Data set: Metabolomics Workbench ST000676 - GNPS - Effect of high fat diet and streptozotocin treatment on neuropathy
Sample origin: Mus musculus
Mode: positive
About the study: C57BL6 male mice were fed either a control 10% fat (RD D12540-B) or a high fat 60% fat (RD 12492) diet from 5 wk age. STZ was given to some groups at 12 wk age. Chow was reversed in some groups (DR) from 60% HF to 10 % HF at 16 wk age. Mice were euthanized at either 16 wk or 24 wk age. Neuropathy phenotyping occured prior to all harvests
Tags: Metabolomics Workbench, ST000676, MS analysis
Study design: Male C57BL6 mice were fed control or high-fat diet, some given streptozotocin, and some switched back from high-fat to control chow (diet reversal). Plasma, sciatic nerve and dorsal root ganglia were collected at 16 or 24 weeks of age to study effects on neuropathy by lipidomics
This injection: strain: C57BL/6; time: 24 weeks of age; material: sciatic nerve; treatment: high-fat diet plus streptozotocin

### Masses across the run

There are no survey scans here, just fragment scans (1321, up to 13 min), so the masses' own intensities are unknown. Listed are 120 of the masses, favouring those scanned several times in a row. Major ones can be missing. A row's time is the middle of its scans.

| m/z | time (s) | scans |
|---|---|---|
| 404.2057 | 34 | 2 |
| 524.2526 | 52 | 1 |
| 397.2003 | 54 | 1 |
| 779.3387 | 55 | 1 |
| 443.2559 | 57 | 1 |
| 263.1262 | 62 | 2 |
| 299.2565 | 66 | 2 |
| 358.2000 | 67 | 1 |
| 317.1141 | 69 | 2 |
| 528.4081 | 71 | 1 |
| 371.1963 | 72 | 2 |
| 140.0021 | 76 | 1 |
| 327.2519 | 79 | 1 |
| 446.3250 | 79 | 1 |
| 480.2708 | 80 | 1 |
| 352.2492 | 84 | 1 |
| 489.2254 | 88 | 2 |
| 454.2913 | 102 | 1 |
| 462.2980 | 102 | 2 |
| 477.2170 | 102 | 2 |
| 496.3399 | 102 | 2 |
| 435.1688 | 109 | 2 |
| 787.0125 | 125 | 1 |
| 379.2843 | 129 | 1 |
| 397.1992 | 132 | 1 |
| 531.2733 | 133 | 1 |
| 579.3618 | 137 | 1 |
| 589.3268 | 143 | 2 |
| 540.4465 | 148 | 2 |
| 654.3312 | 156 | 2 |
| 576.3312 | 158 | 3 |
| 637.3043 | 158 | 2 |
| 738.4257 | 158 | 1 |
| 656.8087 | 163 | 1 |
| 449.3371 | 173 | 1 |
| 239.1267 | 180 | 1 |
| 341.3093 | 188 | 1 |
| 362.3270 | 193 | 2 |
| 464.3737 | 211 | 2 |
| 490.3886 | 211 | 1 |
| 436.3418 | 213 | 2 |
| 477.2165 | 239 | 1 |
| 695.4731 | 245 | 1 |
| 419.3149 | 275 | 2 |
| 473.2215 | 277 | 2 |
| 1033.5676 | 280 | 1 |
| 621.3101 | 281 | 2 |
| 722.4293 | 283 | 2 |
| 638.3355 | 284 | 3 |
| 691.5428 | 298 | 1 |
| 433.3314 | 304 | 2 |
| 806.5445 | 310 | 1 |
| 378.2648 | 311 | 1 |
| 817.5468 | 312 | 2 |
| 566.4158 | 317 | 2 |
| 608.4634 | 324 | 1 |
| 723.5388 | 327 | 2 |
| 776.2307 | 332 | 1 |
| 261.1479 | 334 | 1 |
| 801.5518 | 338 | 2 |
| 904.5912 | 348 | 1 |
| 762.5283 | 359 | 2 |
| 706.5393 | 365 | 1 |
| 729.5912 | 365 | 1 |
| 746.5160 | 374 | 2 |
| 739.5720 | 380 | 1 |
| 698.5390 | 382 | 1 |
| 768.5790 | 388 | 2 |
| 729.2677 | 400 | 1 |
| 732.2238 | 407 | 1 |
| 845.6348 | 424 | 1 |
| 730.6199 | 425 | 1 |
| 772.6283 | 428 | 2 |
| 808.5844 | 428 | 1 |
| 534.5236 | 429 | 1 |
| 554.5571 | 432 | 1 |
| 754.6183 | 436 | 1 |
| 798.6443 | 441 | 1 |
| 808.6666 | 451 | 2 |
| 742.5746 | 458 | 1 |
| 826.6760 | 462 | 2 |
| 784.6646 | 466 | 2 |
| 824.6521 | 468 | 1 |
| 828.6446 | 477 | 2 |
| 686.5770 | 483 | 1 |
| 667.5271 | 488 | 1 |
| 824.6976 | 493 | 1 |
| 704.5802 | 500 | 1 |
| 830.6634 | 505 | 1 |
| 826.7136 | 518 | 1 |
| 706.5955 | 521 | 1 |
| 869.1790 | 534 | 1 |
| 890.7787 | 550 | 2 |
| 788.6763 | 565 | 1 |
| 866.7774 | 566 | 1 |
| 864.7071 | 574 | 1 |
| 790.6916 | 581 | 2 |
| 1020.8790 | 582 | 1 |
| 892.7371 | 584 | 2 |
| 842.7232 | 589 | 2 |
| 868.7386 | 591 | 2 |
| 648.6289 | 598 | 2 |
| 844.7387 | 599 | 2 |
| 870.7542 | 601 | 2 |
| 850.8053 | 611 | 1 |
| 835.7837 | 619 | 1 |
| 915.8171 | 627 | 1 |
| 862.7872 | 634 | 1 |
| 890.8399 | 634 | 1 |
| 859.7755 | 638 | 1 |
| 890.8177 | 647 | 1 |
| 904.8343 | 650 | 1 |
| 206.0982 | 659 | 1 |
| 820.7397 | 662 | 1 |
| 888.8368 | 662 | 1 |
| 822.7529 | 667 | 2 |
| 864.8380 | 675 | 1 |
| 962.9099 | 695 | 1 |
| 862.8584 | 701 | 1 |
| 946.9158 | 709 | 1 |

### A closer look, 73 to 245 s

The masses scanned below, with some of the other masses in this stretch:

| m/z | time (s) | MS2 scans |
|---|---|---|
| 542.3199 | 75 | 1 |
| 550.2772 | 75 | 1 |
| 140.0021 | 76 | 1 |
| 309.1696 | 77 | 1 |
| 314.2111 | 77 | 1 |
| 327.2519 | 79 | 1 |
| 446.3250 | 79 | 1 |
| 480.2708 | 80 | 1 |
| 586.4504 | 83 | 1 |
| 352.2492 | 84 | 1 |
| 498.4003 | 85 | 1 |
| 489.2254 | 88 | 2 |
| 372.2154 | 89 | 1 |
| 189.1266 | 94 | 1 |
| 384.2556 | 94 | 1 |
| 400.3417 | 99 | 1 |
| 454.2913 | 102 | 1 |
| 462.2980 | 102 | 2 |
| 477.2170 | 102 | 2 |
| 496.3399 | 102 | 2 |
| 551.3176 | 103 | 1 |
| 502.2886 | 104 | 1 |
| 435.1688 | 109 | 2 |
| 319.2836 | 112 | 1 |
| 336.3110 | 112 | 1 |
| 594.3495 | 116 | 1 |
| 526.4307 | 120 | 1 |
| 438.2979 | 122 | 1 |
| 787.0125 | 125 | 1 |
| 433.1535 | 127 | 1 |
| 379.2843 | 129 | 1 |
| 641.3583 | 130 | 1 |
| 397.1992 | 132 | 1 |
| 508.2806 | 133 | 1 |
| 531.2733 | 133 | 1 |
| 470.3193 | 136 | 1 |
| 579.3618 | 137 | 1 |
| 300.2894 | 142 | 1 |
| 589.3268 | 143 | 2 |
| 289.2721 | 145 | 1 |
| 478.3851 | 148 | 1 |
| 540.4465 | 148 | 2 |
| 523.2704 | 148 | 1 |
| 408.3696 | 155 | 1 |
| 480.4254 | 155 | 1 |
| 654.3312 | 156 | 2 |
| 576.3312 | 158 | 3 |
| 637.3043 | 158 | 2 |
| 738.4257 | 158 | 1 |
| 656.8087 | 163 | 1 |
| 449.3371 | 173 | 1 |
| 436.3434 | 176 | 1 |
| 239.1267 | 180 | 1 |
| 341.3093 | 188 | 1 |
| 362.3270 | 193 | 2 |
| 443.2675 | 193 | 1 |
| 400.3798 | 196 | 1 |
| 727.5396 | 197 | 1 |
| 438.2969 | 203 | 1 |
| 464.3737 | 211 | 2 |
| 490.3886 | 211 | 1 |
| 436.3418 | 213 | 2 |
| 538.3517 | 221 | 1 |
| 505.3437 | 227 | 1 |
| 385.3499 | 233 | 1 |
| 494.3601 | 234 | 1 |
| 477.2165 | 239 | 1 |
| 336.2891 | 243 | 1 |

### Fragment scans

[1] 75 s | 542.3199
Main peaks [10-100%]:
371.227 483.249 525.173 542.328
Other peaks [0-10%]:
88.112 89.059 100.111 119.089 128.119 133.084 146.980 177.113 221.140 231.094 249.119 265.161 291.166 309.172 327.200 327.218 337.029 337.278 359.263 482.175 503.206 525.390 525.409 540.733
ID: Fragments with one fitting formula: 89.059 C4H9O2+, 88.112 C5H14N+.

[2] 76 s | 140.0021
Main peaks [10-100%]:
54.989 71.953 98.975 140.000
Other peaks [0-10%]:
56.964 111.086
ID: Reads as inorganic or metal-containing ion. Estimated probability 0.80.

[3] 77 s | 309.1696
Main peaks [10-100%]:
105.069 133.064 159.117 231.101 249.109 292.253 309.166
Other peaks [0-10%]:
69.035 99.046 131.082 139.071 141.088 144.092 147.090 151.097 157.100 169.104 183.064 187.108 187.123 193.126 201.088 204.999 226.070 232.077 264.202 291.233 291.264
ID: Tentative composition C17H25O5+. A better scan would help confirm this. Estimated probability 0.73.

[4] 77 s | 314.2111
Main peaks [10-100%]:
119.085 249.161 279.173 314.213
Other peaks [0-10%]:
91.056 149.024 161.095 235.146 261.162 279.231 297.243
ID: Losses from the precursor: H2O + NH3 to 279.173. Fragment formulas: 279.173 C20H23O+, 261.162 C20H21+, 119.085 C9H11+. Ion C20H28NO2+, likely [M+NH4]+ of C20H24O2; structure open. Estimated probability 0.79.

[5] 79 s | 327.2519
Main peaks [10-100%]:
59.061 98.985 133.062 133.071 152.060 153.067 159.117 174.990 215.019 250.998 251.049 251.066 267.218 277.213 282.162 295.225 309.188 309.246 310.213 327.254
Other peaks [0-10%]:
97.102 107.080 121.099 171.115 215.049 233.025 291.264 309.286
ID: Losses from the precursor: CH4O to 295.225. Tentative composition C19H35O4+. This spectrum alone may not be enough to confirm it.

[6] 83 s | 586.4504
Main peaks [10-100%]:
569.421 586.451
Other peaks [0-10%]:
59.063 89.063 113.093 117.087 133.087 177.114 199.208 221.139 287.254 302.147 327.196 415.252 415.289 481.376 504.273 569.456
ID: Assigned ions: 569.421 C29H61O10+, 415.252 C18H39O10+, 221.139 C10H21O5+. The ion is C29H64NO10+. Estimated probability 0.98. Class: Organooxygen compounds.

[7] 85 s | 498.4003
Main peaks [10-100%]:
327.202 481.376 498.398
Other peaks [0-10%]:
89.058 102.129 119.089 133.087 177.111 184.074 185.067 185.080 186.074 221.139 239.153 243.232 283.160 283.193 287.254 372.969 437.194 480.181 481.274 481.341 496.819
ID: Fragments: 327.202 C14H31O8+, 177.111 C8H17O4+. The ion is C25H56NO8+. Estimated probability 0.98. Class: Organooxygen compounds.

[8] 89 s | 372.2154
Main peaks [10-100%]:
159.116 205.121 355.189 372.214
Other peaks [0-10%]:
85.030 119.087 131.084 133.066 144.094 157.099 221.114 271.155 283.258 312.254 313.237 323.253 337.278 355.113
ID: Fragments: 205.121 C13H17O2+, 159.116 C12H15+. Ion C22H30NO4+, likely [M+NH4]+ of C22H26O4; structure open. Estimated probability 0.91.

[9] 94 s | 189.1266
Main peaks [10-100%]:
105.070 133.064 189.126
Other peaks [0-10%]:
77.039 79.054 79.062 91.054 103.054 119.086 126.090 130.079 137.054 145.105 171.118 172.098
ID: The ion is C13H17O+. Estimated probability 0.99.
Candidates for C13H16O [M+H]+, with the chance of each:
- 1-(4-ethylphenyl)-3-methylbut-2-en-1-one, CCc1ccc(C(=O)C=C(C)C)cc1 (0.12)
- other (0.88)

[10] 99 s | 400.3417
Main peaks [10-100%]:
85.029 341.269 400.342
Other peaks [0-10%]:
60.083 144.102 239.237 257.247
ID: Assigned ions: 341.269 C20H37O4+, 257.247 C16H33O2+, 239.237 C16H31O+, 144.102 C7H14NO2+. The ion is C23H46NO4+. Estimated probability 1.00.

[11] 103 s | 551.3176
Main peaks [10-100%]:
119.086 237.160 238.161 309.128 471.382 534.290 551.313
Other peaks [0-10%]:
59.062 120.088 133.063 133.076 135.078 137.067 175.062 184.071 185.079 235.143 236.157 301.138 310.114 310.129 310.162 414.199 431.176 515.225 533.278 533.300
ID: Losses from the precursor: NH3 to 534.290. Fragments with one fitting formula: 119.086 C9H11+.

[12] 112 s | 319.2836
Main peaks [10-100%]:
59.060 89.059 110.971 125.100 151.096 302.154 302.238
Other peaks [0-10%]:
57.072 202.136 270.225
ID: Ion C18H39O4+, likely [M+H]+ of C18H38O4; structure open. Estimated probability 0.95. Class: Organooxygen compounds.

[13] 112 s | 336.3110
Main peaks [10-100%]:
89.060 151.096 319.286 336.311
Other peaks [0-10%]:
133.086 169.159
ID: Appears at about the same time as scan 12, and together they fit one molecule, C18H38O4, as [M+H]+ there and [M+NH4]+ here. [M+NH4]+ of C18H38O4; probably Triethylene Glycol Monododecyl Ether, CCCCCCCCCCCCOCCOCCOCCO or a near isomer. Estimated probability 0.80.

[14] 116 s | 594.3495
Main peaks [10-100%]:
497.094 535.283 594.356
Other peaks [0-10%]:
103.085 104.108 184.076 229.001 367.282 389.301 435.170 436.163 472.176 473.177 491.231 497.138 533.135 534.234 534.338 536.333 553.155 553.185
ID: The ion is C30H54NNaO7P+. A better scan would help confirm this.

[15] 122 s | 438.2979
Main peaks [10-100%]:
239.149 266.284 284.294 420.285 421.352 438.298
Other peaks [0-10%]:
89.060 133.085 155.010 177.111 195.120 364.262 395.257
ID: Assigned ions: 284.294 C18H38NO+, 266.284 C18H36N+. Tentative composition C21H45NO6P+. Estimated probability 0.53.

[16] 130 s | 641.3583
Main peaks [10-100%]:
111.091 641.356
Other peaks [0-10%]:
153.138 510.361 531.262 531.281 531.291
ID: Fragments with one fitting formula: 153.138 C9H17N2+, 111.091 C6H11N2+.

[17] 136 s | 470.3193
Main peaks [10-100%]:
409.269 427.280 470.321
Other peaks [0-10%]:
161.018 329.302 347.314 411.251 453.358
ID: Tentative formulas, best first: C24H44N3O6+ 0.16.

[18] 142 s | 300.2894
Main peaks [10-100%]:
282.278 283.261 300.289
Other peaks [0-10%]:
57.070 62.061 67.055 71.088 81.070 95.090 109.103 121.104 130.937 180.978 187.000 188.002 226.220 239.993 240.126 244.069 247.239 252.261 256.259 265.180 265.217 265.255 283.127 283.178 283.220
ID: Assigned product ions: 283.261 C18H35O2+, 282.278 C18H36NO+, 81.070 C6H9+, 67.055 C5H7+, 62.061 C2H8NO+, 57.070 C4H9+. NAE 16:0, C18H37NO2, [M+H]+; N-acylethanolamine by its class-specific fragments.

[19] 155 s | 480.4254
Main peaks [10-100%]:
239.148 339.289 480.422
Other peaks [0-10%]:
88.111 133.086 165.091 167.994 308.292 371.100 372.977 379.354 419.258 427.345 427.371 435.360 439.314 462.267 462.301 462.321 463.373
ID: Tentative composition C26H58NO6+. This spectrum alone may not be enough to confirm it.

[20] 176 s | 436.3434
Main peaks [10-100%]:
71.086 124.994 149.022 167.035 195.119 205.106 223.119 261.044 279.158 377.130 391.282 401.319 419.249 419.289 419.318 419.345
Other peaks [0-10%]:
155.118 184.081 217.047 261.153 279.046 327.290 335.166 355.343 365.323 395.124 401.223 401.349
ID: The ion is C26H46NO4+. A better scan would help confirm this.

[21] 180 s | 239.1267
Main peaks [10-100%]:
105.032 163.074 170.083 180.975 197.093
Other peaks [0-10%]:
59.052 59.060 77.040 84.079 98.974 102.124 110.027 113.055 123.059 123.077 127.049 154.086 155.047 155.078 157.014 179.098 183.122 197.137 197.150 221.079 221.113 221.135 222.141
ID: Tentative formulas, best first: C13H19O4+ 0.35.

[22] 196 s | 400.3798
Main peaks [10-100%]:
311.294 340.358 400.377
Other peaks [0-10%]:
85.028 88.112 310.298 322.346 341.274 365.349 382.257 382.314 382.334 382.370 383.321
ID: Fragment formulas: 340.358 C22H46NO+, 311.294 C20H39O2+. The ion is C24H50NO3+. Estimated probability 0.95.

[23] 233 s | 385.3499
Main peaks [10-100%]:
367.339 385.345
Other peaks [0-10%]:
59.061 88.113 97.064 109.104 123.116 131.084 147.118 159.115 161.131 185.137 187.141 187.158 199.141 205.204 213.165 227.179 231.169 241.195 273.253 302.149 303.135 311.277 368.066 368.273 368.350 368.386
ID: Losses from the precursor: H2O to 367.339. Fragments with one fitting formula: 147.118 C11H15+, 88.113 C5H14N+.

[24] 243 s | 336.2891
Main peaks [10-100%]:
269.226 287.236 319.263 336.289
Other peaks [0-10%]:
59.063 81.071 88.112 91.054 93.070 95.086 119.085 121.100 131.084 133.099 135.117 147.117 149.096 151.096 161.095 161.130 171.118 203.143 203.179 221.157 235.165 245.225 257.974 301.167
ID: Assigned ions: 319.263 C21H35O2+, 269.226 C20H29+. The ion is C21H38NO2+. Estimated probability 0.99.

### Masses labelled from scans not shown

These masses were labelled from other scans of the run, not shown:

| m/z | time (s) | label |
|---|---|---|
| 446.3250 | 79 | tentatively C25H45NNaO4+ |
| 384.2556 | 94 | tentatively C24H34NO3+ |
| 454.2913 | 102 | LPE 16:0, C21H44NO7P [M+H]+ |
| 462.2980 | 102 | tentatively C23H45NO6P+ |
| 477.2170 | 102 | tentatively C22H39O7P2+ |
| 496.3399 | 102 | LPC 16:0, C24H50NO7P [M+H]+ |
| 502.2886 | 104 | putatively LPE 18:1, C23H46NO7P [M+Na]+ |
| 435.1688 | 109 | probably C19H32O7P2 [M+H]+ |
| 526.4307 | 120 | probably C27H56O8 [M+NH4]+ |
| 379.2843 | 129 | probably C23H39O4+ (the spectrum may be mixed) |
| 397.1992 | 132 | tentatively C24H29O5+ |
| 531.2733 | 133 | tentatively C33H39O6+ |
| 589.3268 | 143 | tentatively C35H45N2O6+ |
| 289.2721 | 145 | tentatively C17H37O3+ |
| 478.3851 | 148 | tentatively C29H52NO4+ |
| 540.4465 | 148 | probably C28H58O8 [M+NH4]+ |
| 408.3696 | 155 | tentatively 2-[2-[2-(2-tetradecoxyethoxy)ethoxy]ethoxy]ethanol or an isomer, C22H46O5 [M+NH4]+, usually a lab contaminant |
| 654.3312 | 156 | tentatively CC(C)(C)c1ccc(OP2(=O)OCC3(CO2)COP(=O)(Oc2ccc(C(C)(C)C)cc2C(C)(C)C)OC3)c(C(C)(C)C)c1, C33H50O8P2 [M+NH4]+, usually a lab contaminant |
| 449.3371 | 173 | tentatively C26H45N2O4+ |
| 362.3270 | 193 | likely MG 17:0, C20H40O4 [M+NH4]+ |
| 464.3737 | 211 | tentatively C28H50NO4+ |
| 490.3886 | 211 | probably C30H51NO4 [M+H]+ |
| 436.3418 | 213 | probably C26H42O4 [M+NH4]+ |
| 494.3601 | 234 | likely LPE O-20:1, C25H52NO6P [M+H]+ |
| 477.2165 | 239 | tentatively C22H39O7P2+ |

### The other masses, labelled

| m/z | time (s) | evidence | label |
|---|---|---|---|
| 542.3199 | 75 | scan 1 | unknown |
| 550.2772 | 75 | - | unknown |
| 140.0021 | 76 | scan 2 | probably an inorganic or metal-containing ion |
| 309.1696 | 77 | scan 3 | tentatively C17H25O5+ |
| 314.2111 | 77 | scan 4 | probably C20H24O2 [M+NH4]+ |
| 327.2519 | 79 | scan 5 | tentatively C19H35O4+ |
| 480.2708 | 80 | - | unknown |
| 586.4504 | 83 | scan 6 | C29H64NO10+, in a PEG-type series, so probably a contaminant |
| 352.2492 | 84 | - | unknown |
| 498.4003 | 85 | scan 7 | C25H56NO8+, in a PEG-type series, so probably a contaminant |
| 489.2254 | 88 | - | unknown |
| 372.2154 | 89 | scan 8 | probably C22H26O4 [M+NH4]+ |
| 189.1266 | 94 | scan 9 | C13H17O+ |
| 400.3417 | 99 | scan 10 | C23H46NO4+ |
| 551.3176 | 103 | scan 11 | unknown |
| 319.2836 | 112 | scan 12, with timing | probably [M+H]+ of the molecule that gives 336.3110 (likely Triethylene Glycol Monododecyl Ether or an isomer), usually a lab contaminant |
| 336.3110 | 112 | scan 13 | likely Triethylene Glycol Monododecyl Ether or an isomer, C18H38O4 [M+NH4]+, usually a lab contaminant |
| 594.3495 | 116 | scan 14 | probably C30H54NNaO7P+ |
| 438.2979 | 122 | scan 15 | tentatively C21H45NO6P+ |
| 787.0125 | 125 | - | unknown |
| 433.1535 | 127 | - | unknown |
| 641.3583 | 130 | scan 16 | unknown |
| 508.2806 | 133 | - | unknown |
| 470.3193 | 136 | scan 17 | unknown |
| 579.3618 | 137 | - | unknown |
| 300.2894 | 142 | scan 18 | NAE 16:0, C18H37NO2 [M+H]+ |
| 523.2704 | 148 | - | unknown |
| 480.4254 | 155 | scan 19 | tentatively C26H58NO6+ |
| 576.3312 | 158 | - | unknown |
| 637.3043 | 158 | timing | probably [M+H]+ of the molecule that gives 654.3312 (C33H50O8P2), usually a lab contaminant |
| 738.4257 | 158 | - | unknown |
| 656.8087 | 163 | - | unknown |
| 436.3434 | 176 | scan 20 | probably C26H46NO4+ |
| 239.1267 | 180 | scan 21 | unknown |
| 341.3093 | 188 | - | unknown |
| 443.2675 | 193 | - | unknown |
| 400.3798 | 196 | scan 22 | C24H50NO3+ |
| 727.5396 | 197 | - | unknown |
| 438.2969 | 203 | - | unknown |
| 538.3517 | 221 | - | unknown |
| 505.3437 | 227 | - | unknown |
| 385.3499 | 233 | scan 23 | unknown |
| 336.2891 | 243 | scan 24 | C21H38NO2+ |

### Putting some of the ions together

- At 112 s, 2 masses probably come from one molecule, likely Triethylene Glycol Monododecyl Ether or an isomer (C18H38O4), usually a lab contaminant: 336.3110 [M+NH4]+ and 319.2836 [M+H]+.
- At 156 s, 2 masses probably come from one molecule, tentatively CC(C)(C)c1ccc(OP2(=O)OCC3(CO2)COP(=O)(Oc2ccc(C(C)(C)C)cc2C(C)(C)C)OC3)c(C(C)(C)C)c1 (C33H50O8P2), usually a lab contaminant: 654.3312 [M+NH4]+ and 637.3043 [M+H]+.